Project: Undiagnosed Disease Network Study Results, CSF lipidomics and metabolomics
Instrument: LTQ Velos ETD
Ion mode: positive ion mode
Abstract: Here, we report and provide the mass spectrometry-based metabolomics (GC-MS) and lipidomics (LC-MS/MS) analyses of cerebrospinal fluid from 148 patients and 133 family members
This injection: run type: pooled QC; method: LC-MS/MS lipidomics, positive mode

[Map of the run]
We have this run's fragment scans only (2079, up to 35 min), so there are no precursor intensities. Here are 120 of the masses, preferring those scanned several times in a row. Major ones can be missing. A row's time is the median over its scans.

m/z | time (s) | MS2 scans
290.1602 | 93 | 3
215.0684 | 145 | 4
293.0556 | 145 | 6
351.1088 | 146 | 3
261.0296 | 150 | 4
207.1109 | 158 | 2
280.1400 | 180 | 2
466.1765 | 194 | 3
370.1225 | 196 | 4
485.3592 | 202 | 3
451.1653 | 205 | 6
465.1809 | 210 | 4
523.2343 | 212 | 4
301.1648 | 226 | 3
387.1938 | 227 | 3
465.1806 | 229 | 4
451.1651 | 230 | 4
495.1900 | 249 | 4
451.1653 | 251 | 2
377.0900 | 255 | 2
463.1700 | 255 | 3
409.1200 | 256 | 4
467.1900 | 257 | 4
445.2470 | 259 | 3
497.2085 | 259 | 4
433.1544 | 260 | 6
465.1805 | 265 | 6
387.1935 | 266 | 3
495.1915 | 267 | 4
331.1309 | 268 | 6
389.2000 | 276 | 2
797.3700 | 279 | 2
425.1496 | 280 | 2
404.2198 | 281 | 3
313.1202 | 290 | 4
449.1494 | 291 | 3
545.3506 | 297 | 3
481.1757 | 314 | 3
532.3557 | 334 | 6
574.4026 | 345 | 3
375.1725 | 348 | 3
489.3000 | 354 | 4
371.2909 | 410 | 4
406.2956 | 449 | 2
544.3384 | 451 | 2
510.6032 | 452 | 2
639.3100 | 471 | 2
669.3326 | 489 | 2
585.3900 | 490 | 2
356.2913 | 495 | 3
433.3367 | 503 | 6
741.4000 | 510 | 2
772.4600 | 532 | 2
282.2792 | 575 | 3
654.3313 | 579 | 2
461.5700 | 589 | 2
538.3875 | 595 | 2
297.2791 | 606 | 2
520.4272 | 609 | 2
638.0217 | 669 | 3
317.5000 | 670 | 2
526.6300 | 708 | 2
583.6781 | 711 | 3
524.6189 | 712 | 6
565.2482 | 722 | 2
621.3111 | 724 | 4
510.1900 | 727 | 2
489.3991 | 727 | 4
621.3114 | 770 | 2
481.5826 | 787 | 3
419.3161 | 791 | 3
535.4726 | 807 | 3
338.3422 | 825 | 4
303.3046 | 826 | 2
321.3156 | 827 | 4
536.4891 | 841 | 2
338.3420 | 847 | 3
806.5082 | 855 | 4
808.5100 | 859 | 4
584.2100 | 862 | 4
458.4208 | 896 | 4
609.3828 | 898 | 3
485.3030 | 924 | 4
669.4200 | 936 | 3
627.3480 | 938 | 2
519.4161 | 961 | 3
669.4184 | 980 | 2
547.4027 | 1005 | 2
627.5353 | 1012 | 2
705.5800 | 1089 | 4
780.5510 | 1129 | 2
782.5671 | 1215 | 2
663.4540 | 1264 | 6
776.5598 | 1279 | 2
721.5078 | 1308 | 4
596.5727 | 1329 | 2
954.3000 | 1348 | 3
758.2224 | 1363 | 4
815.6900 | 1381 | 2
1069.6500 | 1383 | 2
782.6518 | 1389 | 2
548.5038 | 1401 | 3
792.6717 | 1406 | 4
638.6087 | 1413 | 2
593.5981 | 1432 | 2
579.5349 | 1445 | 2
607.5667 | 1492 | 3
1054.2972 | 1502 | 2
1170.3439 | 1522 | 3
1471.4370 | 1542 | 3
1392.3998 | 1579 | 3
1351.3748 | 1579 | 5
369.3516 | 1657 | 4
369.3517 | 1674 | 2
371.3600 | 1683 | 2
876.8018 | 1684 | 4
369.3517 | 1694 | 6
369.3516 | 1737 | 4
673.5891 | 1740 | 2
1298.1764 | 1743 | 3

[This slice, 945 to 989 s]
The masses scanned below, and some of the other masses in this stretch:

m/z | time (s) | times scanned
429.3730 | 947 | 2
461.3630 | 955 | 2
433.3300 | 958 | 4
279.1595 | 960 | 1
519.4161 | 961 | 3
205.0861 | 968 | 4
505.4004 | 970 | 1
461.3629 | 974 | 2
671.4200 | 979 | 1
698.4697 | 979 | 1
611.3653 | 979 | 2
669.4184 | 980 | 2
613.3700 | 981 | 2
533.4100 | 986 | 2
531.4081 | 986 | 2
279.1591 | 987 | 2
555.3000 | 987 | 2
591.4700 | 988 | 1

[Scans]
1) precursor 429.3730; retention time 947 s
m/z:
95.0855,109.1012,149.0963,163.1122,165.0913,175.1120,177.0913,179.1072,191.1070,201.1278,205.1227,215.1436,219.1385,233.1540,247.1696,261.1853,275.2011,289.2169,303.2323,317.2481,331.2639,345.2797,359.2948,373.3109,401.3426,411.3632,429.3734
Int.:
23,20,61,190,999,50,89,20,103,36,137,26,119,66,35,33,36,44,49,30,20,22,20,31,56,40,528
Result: Ion formula C29H49O2+; adduct and structure open. Class: Prenol lipids.
Assigned peaks: 149.0963 = C10H13O+; 163.1122 = C11H15O+; 165.0913 = C10H13O2+; 175.1120 = C12H15O+; 177.0913 = C11H13O2+; 191.1070 = C12H15O2+; 205.1227 = C13H17O2+; 219.1385 = C14H19O2+; 233.1540 = C15H21O2+ loss of C14H28; 289.2169 = C19H29O2+ loss of C10H20; 303.2323 = C20H31O2+ loss of C9H18; 401.3426 = C27H45O2+ loss of C2H4; 411.3632 = C29H47O+ loss of H2O; 429.3734 = C29H49O2+ precursor

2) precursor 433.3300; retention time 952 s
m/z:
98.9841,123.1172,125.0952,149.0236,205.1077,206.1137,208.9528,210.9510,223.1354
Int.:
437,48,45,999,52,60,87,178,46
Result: Best ion formula, uncertain: C27H45O4+.
Assigned peaks: 123.1172 = C9H15+; 149.0236 = C8H5O3+
Chance of each structure for C27H44O4 [M+H]+: 2-O-decyl 1-O-nonyl benzene-1,2-dicarboxylate, CCCCCCCCCCOC(=O)c1ccccc1C(=O)OCCCCCCCCC 0.16; other 0.84

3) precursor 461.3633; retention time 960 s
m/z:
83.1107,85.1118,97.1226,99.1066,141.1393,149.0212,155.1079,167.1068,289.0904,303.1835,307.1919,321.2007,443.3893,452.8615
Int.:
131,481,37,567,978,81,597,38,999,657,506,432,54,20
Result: Ion formula C29H49O4+; adduct and structure open. A better scan would help confirm this. Some main peaks are unassigned, so the spectrum may be mixed.

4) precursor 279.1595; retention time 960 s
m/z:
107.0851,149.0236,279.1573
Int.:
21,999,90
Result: Tentatively Dibutyl phthalate, CCCCOC(=O)c1ccccc1C(=O)OCCCC or a related isomer (C16H22O4, [M+H]+). Class: Benzene and substituted derivatives.
Assigned peaks: 149.0236 = C8H5O3+ loss of C8H18O; 279.1573 = C16H23O4+ precursor

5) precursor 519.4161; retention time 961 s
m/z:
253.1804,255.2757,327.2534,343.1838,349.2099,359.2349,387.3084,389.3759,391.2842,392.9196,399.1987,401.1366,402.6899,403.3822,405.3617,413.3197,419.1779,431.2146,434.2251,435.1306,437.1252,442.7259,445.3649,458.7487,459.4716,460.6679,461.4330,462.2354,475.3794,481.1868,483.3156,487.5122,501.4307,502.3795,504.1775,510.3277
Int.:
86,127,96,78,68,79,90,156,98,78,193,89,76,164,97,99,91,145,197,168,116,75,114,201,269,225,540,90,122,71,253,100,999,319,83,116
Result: Best ion formula, uncertain: C31H55N2O4+. A better scan would help confirm this.

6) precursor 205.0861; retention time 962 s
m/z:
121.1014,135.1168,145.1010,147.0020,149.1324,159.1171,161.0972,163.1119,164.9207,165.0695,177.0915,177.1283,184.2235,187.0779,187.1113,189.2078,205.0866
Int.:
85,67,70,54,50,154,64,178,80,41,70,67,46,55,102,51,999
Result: Best ion formula, uncertain: C12H13O3+.

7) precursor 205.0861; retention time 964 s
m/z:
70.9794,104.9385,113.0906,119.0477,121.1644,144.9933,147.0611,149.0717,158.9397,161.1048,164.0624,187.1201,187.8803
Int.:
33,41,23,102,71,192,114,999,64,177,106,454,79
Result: Best ion formula, uncertain: C12H13O3+. A better scan would help confirm this. Some main peaks are unassigned, so the spectrum may be mixed.

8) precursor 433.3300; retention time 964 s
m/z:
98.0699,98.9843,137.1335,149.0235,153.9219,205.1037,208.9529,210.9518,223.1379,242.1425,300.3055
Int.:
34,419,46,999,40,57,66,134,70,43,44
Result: Best ion formula, uncertain: C27H45O4+.
Assigned peaks: 137.1335 = C10H17+; 149.0235 = C8H5O3+
Chance of each structure for C27H44O4 [M+H]+: 2-O-decyl 1-O-nonyl benzene-1,2-dicarboxylate, CCCCCCCCCCOC(=O)c1ccccc1C(=O)OCCCCCCCCC 0.16; other 0.84

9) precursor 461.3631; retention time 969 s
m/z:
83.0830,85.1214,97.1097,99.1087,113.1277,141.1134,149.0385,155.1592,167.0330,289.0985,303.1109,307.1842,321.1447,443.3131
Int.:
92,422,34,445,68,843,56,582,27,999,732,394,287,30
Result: Ion formula C29H49O4+; adduct and structure open. A better scan would help confirm this. Some main peaks are unassigned, so the spectrum may be mixed.

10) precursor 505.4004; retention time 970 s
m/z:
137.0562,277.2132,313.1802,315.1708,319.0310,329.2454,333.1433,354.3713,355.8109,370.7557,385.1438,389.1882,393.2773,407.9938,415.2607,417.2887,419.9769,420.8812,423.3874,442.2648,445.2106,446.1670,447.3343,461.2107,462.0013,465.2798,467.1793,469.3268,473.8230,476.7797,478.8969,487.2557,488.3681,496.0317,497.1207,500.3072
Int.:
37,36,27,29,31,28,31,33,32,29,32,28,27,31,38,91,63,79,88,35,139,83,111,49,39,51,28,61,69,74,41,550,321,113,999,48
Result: Best ion formula, uncertain: C30H53N2O4+. A better scan would help confirm this. Some main peaks are unassigned, so the spectrum may be mixed.

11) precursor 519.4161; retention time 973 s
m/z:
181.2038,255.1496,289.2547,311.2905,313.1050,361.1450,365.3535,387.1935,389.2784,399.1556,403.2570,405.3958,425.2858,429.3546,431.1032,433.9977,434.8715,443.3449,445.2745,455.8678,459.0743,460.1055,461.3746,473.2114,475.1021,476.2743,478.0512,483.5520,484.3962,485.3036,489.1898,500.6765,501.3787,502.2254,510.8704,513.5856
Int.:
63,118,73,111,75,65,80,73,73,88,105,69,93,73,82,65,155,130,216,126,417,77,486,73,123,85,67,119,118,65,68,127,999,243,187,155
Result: Best ion formula, uncertain: C31H55N2O4+. A better scan would help confirm this.

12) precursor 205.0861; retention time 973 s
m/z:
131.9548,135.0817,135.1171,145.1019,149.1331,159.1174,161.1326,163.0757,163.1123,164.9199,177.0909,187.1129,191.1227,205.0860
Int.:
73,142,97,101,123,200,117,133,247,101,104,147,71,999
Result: Ion formula C12H13O3+; adduct and structure open. A better scan would help confirm this.

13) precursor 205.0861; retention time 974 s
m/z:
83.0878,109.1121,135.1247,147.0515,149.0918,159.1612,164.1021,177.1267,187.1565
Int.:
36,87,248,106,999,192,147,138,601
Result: Best ion formula, uncertain: C12H13O3+. A better scan would help confirm this. Some main peaks are unassigned, so the spectrum may be mixed.

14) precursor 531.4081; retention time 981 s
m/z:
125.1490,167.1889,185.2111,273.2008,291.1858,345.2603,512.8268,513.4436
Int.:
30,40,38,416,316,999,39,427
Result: Ion formula C30H59O5S+; adduct and structure open. A better scan would help confirm this. Some main peaks are unassigned, so the spectrum may be mixed.

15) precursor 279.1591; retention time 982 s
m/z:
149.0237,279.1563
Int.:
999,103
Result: Ion C16H23O4+, likely [M+H]+ of C16H22O4; structure open. Class: Benzene and substituted derivatives.
Assigned peaks: 149.0237 = C8H5O3+ loss of C8H18O; 279.1563 = C16H23O4+ precursor
Chance of each structure for C16H22O4 [M+H]+: Octyl hydrogen phthalate, CCCCCCCCOC(=O)c1ccccc1C(=O)O 0.28; Dibutyl phthalate, CCCCOC(=O)c1ccccc1C(=O)OCCCC 0.06; Diisobutyl phthalate, CC(C)COC(=O)c1ccccc1C(=O)OCC(C)C 0.05; other 0.61

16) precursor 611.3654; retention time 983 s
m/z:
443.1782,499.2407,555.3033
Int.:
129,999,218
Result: Best ion formula, uncertain: C40H52O3P+. Class: Benzene and substituted derivatives.
Assigned peaks: 443.1782 = C28H28O3P+ loss of C12H24; 499.2407 = C32H36O3P+ loss of C8H16; 555.3033 = C36H44O3P+ loss of C4H8
Chance of each structure for C40H51O3P [M+H]+: CC(C)(C)c1ccc(OP(Oc2ccc(-c3ccccc3)cc2)Oc2ccc(C(C)(C)C)cc2C(C)(C)C)c(C(C)(C)C)c1 (in silico) 0.10; other 0.90

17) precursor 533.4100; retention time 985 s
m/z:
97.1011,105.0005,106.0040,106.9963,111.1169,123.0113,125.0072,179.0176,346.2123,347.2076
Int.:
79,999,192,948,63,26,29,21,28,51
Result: Small ions: 111.1169 C8H15+, 97.1011 C7H13+. No confident formula. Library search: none.

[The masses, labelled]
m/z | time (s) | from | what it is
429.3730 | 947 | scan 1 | C29H49O2+
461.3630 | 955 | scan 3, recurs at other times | probably C29H49O4+ (the spectrum may be mixed) (perhaps background, or a peak's tail)
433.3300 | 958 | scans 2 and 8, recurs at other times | tentatively C27H45O4+ (perhaps background, or a peak's tail)
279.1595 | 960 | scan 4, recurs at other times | tentatively Dibutyl phthalate or an isomer, C16H22O4 [M+H]+, usually a lab contaminant (perhaps background, or a peak's tail)
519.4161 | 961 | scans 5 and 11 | tentatively C31H55N2O4+
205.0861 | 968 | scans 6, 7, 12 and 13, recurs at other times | tentatively C12H13O3+ (perhaps background, or a peak's tail)
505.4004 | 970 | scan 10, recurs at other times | tentatively C30H53N2O4+ (the spectrum may be mixed) (perhaps background, or a peak's tail)
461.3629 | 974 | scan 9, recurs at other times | probably C29H49O4+ (the spectrum may be mixed) (perhaps background, or a peak's tail)
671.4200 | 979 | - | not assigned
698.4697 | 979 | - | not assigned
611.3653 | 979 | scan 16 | tentatively C40H52O3P+
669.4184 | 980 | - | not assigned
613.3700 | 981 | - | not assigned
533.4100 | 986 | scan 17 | not assigned
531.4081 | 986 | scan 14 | probably C30H59O5S+ (the spectrum may be mixed)
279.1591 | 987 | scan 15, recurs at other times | probably C16H22O4 [M+H]+ (perhaps background, or a peak's tail)
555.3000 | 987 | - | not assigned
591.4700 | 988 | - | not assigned